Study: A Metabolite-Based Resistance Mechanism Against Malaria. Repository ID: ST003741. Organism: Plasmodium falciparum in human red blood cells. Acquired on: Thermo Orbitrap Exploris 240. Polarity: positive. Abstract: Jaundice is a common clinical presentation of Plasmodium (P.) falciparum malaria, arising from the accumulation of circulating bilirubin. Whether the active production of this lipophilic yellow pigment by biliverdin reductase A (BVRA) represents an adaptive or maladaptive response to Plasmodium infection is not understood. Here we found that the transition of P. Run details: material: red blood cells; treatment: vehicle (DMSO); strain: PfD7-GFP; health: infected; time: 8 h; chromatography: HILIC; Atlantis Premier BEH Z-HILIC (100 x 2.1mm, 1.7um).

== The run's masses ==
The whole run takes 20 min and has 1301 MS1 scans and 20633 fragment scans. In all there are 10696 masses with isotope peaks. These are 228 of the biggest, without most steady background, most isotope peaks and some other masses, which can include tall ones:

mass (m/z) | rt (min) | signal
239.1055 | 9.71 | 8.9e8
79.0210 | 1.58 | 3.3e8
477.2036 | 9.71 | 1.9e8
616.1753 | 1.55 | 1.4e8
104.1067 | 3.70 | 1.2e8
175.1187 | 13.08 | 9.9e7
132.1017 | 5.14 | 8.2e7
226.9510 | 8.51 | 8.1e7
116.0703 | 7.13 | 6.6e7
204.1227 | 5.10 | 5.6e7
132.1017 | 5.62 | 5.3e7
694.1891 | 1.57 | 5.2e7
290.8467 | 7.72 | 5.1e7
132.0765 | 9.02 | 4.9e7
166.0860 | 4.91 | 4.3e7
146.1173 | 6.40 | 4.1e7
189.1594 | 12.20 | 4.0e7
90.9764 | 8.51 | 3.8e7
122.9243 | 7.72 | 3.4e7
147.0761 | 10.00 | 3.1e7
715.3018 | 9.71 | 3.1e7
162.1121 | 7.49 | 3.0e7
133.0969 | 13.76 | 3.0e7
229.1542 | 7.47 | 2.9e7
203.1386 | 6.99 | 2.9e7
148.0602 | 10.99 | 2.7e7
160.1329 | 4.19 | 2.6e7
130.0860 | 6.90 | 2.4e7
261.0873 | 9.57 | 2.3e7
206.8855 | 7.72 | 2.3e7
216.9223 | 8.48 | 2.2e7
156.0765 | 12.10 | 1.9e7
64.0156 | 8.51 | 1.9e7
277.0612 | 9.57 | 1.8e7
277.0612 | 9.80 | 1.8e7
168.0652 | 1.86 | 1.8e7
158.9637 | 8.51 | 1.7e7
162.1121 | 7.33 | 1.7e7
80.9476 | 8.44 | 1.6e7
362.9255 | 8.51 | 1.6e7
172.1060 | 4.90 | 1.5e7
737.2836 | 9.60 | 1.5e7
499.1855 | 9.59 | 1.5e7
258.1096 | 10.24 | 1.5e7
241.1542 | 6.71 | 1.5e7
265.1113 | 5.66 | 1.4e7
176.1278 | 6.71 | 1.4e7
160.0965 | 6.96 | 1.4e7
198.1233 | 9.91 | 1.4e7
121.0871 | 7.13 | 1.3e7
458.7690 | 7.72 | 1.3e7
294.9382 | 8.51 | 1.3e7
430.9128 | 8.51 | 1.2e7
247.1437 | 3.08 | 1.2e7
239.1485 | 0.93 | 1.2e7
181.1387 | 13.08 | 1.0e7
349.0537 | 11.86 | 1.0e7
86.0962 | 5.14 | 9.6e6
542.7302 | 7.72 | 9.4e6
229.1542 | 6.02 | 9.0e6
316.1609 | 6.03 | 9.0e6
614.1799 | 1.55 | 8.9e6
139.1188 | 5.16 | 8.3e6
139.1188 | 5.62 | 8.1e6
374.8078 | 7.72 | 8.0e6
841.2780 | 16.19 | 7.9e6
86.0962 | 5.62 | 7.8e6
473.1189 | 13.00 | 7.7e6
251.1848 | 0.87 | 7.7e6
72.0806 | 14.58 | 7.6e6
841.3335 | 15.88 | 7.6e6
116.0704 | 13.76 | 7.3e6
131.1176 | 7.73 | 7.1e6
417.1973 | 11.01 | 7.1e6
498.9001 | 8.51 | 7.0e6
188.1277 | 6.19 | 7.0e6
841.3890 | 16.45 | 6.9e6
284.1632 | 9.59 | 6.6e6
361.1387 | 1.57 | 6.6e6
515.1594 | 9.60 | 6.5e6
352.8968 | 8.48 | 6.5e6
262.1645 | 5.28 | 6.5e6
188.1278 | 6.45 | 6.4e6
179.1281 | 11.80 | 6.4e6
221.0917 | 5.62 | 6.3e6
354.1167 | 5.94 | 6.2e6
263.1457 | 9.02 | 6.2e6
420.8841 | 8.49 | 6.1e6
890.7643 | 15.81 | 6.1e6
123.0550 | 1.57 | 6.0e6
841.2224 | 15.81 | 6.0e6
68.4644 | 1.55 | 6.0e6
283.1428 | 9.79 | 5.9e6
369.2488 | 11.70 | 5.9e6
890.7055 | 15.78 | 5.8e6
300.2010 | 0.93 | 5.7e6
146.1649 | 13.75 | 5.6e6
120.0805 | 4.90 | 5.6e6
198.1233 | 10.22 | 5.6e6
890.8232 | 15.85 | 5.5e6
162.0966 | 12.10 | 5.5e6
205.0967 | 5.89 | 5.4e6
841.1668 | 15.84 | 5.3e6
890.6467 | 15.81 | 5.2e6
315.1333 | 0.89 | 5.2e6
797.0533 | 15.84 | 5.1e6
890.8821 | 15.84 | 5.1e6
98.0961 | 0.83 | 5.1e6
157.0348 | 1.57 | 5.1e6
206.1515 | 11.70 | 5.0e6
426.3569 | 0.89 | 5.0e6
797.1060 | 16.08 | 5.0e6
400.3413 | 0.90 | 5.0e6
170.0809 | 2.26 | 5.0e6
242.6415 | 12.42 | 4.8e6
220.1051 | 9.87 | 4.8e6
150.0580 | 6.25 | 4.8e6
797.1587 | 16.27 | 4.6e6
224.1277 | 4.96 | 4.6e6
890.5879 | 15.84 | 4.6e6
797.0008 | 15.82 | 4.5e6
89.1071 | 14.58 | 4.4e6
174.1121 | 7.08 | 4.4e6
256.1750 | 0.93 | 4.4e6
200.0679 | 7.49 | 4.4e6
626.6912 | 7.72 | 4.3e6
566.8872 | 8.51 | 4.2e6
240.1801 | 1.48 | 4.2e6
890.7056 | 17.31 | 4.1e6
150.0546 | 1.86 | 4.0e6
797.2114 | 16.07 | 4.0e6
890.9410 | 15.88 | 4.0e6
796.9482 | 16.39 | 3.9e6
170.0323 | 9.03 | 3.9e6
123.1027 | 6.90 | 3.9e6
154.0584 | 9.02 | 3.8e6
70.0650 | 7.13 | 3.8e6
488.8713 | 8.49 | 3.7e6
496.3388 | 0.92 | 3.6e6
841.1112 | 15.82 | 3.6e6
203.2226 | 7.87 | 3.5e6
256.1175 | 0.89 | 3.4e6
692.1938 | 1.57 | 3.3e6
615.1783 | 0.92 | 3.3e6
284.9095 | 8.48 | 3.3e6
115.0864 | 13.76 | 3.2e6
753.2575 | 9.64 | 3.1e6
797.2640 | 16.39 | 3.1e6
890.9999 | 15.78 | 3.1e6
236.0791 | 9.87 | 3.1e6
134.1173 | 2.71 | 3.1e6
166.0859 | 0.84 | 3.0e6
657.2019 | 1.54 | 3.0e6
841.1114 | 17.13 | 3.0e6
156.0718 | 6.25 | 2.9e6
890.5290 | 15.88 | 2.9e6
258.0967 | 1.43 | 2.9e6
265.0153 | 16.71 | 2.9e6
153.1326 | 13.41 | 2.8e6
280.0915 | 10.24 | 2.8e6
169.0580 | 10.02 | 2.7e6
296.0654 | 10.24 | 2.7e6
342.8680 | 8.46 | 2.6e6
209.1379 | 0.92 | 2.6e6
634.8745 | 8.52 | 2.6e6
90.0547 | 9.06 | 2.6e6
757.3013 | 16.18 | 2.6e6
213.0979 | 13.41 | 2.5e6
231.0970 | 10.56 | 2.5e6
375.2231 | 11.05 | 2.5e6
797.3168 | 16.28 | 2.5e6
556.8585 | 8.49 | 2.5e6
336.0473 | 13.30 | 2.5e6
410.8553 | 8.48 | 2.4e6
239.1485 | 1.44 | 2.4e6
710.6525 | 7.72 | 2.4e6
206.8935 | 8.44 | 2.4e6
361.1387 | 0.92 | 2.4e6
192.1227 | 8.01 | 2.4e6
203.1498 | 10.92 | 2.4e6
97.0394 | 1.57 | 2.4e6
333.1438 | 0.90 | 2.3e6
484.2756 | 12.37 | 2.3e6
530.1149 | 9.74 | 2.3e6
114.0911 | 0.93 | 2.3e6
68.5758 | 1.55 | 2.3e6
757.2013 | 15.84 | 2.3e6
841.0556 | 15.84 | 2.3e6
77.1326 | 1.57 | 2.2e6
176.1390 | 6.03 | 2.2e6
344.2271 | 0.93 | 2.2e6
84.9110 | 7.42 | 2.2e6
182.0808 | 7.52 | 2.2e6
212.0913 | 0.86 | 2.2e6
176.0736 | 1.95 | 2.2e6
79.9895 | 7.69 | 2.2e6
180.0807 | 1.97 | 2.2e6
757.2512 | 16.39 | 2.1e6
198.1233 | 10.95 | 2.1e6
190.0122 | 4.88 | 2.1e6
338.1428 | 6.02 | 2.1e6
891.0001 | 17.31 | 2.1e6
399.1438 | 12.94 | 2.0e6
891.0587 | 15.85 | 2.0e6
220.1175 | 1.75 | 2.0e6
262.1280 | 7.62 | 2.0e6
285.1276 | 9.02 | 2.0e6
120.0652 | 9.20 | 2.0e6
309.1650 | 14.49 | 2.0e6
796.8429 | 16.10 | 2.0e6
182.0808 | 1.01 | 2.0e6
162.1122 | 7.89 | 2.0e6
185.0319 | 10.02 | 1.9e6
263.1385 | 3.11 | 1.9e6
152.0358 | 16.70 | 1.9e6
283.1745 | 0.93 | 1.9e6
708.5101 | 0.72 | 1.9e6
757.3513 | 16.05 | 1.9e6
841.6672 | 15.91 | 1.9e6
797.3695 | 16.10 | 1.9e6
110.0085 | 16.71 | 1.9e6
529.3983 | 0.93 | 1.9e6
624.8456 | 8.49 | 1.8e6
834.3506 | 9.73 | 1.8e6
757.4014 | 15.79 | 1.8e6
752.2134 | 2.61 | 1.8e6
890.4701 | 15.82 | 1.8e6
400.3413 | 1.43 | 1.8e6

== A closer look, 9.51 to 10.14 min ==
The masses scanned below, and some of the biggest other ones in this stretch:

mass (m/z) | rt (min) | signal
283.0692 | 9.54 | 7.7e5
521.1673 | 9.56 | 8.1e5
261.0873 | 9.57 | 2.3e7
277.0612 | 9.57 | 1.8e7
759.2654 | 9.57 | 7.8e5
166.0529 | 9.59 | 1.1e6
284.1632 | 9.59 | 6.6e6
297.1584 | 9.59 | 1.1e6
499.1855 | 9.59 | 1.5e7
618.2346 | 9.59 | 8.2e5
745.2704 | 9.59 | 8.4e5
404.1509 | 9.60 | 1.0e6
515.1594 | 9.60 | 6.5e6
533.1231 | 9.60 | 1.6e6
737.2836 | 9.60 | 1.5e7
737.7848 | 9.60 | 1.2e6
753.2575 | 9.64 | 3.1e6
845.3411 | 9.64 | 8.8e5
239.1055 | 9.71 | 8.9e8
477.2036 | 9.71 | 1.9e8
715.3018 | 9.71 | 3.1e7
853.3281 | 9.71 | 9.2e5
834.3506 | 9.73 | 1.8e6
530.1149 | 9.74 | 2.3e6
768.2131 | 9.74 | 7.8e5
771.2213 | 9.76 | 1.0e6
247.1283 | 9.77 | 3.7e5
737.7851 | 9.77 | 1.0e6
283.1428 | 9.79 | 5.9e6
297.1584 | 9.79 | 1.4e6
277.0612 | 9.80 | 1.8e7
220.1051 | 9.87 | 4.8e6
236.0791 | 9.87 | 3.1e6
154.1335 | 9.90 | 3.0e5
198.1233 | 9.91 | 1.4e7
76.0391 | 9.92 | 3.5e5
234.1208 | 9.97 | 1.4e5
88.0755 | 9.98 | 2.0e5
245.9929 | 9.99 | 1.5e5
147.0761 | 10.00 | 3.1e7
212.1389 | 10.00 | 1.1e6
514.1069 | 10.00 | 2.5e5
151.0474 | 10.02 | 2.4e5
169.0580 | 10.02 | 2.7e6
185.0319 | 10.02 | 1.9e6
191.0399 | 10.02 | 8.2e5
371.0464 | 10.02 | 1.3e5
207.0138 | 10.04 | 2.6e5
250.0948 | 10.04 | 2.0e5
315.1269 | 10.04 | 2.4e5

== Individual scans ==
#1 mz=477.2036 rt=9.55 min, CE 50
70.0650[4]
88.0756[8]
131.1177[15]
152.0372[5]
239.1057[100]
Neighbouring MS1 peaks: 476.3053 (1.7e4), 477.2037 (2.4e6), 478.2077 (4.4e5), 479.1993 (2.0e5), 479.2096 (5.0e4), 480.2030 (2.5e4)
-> The ion is C16H37N4O8S2+. (p = 0.99) Likely class: Diazinanes.

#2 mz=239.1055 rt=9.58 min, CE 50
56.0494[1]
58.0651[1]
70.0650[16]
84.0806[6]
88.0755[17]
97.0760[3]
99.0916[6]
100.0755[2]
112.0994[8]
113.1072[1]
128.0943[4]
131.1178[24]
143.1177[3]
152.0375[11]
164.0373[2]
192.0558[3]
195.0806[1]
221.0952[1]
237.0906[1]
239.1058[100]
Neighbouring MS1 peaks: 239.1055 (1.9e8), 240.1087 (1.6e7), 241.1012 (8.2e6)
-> Putatively 4-(2-Hydroxyethyl)-1-piperazineethanesulfonic acid (C8H18N2O4S, [M+H]+): O=S(=O)([O-])CCN1CC[NH+](CCO)CC1

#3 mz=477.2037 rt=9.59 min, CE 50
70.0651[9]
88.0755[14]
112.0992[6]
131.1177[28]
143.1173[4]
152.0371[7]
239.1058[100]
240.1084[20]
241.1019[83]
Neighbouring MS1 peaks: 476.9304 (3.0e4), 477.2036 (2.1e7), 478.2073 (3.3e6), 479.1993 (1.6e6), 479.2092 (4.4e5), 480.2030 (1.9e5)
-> Appears at about the same time as scan 2, and together they fit one molecule, C8H18N2O4S, as [M+H]+ there and [2M+H]+ here. The ion is then C16H37N4O8S2+.

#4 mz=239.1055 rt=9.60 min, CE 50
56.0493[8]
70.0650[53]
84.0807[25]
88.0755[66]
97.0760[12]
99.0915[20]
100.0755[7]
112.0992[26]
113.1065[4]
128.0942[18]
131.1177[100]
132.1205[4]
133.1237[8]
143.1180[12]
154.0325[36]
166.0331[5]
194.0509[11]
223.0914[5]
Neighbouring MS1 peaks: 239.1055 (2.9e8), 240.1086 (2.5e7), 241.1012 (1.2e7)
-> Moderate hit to 4-(2-Hydroxyethyl)-1-piperazineethanesulfonic acid, O=S(=O)([O-])CCN1CC[NH+](CCO)CC1; C8H18N2O4S as [M+H]+. The formula is firmer than the structure.

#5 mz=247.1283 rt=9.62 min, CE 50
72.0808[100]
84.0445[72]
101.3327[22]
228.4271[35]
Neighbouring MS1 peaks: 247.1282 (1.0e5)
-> C10H19N2O5+; most likely C10H18N2O5 as [M+H]+. No structure assigned. (p = 0.99).
Candidates for C10H18N2O5 [M+H]+, with the chance of each:
gamma-glutamylvaline, CC(C)C(NC(=O)CCC(N)C(=O)O)C(=O)O 0.29
H-glu-val-oh, CC(C)C(NC(=O)C(N)CCC(=O)O)C(=O)O 0.11
something else 0.60

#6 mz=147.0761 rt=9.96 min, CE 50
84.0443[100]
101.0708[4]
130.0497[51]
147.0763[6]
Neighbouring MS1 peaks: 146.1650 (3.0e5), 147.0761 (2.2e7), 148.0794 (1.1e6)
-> Level 2: Glutamine | C5H10N2O3 | [M+H]+ | C(=N)(O)CCC(N)C(=O)O

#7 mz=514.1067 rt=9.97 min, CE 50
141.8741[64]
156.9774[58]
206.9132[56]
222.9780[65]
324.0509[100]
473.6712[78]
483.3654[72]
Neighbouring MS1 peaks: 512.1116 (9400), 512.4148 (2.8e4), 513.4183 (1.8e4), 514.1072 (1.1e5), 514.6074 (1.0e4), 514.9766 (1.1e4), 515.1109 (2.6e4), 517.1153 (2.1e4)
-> Reads as inorganic or metal-containing ion. (p = 0.65)

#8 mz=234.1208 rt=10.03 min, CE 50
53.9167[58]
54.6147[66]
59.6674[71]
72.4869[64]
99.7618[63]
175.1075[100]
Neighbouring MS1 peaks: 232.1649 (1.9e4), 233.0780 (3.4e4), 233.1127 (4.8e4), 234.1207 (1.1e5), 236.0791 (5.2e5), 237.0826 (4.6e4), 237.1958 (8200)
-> The ion is C10H17N3NaO2+. This ion alone may not settle the call. Some main peaks are unassigned, so the spectrum may be mixed.

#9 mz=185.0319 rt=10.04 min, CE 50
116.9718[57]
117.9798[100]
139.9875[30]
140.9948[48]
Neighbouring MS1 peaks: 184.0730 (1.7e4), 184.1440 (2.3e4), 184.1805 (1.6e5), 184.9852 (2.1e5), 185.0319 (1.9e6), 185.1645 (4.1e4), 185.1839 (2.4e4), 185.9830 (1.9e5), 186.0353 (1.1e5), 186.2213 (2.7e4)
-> Comes out with scan 6, and the two masses fit one molecule, C5H10N2O3, as [M+H]+ there and [M+K]+ here. So this ion is probably C5H10KN2O3+.

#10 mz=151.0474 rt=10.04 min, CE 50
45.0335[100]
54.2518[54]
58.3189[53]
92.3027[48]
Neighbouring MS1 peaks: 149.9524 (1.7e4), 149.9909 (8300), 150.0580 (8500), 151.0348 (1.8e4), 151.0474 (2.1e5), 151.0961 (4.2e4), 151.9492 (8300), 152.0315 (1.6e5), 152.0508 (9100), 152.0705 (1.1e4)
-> Tentative composition C5H8N2NaO2+. This ion alone may not settle the call. Some main peaks are unassigned, so the spectrum may be mixed.

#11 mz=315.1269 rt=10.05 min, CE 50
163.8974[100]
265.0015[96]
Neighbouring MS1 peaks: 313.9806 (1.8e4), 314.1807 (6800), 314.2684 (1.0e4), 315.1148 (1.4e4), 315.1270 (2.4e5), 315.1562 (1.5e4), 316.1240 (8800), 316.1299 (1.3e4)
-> The ion is C10H20N4NaO6+. This ion alone may not settle the call. Some main peaks are unassigned, so the spectrum may be mixed.

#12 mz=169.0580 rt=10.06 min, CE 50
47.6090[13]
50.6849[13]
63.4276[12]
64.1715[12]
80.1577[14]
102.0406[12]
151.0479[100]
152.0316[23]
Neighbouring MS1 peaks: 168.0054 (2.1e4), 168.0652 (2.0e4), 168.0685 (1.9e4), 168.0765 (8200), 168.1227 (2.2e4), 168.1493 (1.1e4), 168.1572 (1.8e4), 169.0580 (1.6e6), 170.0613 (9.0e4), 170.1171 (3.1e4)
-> Comes out with scan 6, and together they fit one molecule, C5H10N2O3, as [M+H]+ there and [M+Na]+ here. So this ion is probably C5H10N2NaO3+.
Candidates for C5H10N2O3 [M+Na]+, with the chance of each:
Glutamine, NC(=O)CCC(N)C(=O)O 0.37
something else 0.63

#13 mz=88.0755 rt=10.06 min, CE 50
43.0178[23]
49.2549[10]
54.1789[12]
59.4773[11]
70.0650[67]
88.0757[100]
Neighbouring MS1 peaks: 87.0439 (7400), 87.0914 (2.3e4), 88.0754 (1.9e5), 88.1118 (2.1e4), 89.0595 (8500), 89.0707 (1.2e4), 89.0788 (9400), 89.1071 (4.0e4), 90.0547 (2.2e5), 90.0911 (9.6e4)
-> Fragments: 70.0650 C4H8N+, 43.0178 C2H3O+. The ion is C4H10NO+. May be an in-source fragment. (p = 1.00)

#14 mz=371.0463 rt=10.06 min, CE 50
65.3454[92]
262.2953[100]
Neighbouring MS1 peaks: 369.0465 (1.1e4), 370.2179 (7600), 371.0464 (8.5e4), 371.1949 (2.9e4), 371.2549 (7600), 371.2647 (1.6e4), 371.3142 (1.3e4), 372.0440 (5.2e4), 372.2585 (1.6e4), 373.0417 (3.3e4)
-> Reads as inorganic or metal-containing ion. A better scan would help confirm this. (p = 0.78)

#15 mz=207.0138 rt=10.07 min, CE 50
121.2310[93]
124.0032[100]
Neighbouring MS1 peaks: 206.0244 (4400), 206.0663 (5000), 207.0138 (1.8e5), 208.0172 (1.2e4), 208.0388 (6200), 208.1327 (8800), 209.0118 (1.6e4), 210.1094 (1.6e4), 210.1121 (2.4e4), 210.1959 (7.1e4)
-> Tentative composition C5H9KN2NaO3+. This ion alone may not settle the call. (p = 0.76)

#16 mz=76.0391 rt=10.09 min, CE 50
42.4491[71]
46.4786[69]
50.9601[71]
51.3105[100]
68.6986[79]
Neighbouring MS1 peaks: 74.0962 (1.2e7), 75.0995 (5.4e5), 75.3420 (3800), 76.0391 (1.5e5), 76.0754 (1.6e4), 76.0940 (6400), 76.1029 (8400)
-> Tentative composition C2H6NO2+. A better scan would help confirm this. Some main peaks are unassigned, so the spectrum may be mixed.

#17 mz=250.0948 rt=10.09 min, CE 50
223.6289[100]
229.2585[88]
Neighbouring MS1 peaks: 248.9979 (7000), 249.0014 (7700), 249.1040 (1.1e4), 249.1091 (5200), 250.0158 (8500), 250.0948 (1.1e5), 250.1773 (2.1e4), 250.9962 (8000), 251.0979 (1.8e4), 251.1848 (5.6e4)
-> The ion is C10H17KN3O2+. This ion alone may not settle the call. Some main peaks are unassigned, so the spectrum may be mixed.

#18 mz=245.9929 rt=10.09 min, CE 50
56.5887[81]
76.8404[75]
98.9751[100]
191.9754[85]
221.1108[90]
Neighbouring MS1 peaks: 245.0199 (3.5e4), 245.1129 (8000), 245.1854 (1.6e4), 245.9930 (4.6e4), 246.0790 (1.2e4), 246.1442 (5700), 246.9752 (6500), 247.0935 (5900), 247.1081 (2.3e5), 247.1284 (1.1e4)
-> Reads as inorganic or metal-containing ion. A better scan would help confirm this. (p = 0.78)

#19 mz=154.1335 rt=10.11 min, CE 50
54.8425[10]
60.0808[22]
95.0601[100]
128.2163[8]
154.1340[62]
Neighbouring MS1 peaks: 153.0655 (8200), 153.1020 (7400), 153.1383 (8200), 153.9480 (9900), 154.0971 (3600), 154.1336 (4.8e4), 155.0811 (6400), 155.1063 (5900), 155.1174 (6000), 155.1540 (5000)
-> The ion is C8H16N3+. May be an in-source fragment. (p = 1.00)

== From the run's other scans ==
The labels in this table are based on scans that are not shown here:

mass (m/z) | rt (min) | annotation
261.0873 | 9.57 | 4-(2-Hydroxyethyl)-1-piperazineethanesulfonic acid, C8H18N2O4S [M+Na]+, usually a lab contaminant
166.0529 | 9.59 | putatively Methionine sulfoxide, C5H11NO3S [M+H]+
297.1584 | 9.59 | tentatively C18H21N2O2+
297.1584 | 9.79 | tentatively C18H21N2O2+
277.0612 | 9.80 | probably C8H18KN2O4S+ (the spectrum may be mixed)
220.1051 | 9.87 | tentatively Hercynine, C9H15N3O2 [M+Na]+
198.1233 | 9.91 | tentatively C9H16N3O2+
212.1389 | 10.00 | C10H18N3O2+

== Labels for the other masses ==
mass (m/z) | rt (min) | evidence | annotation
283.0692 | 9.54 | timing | probably [M+2Na-H]+ of the molecule that gives 261.0873 (C8H18N2O4S), usually a lab contaminant
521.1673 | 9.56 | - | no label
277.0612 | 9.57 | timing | probably [M+K]+ of the molecule that gives 261.0873 (C8H18N2O4S), usually a lab contaminant
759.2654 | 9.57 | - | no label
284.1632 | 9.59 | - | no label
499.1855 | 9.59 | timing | probably [2M+Na]+ of the molecule that gives 261.0873 (C8H18N2O4S), usually a lab contaminant
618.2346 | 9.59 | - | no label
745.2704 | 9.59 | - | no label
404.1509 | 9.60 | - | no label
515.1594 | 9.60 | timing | probably [2M+K]+ of the molecule that gives 261.0873 (C8H18N2O4S), usually a lab contaminant
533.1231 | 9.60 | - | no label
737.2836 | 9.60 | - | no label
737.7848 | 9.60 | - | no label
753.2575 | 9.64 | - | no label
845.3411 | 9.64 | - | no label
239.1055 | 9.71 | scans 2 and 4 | putatively 4-(2-Hydroxyethyl)-1-piperazineethanesulfonic acid, C8H18N2O4S [M+H]+, usually a lab contaminant
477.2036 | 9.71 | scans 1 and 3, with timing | probably [2M+H]+ of the molecule that gives 239.1055 (C8H18N2O4S), usually a lab contaminant
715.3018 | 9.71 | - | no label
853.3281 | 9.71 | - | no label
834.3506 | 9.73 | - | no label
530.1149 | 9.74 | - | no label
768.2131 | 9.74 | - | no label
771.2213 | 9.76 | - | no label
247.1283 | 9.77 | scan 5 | probably C10H18N2O5 [M+H]+
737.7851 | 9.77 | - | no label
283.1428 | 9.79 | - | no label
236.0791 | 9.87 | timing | probably [M+K]+ of the molecule that gives 220.1051 (tentatively Hercynine)
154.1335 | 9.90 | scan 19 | C8H16N3+
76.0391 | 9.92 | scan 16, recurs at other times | tentatively C2H6NO2+ (the spectrum may be mixed) (perhaps background, or a peak's tail)
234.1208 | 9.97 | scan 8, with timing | probably [M+Na]+ of the molecule that gives 212.1389 (C10H17N3O2)
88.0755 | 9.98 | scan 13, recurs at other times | C4H10NO+ (perhaps background, or a peak's tail)
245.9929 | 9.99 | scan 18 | probably an inorganic or metal-containing ion
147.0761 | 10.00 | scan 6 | putatively Glutamine, C5H10N2O3 [M+H]+
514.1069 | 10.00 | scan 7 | probably an inorganic or metal-containing ion
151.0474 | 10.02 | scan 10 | tentatively C5H8N2NaO2+ (the spectrum may be mixed)
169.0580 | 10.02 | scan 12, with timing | probably [M+Na]+ of the molecule that gives 147.0761 (putatively Glutamine)
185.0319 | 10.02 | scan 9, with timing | probably [M+K]+ of the molecule that gives 147.0761 (putatively Glutamine)
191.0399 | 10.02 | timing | probably [M+2Na-H]+ of the molecule that gives 147.0761 (putatively Glutamine)
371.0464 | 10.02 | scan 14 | probably an inorganic or metal-containing ion
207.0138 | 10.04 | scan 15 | tentatively C5H9KN2NaO3+
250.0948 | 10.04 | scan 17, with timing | probably [M+K]+ of the molecule that gives 212.1389 (C10H17N3O2)
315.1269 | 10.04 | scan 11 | probably C10H20N4NaO6+ (the spectrum may be mixed)

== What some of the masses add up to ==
- At 9.57 min, 5 masses probably come from one molecule, 4-(2-Hydroxyethyl)-1-piperazineethanesulfonic acid (C8H18N2O4S), usually a lab contaminant: 261.0873 [M+Na]+, 277.0612 [M+K]+, 283.0692 [M+2Na-H]+, 499.1855 [2M+Na]+ and 515.1594 [2M+K]+.
- At 9.71 min, 2 masses probably come from one molecule, putatively 4-(2-Hydroxyethyl)-1-piperazineethanesulfonic acid (C8H18N2O4S), usually a lab contaminant: 239.1055 [M+H]+ and 477.2036 [2M+H]+.
- At 9.87 min, 2 masses probably come from one molecule, tentatively Hercynine (C9H15N3O2): 220.1051 [M+Na]+ and 236.0791 [M+K]+.
- At 10.00 min, 4 masses probably come from one molecule, putatively Glutamine (C5H10N2O3): 147.0761 [M+H]+, 169.0580 [M+Na]+, 185.0319 [M+K]+ and 191.0399 [M+2Na-H]+.
- At 10.00 min, 3 masses probably come from one molecule, C10H17N3O2: 212.1389 [M+H]+, 234.1208 [M+Na]+ and 250.0948 [M+K]+.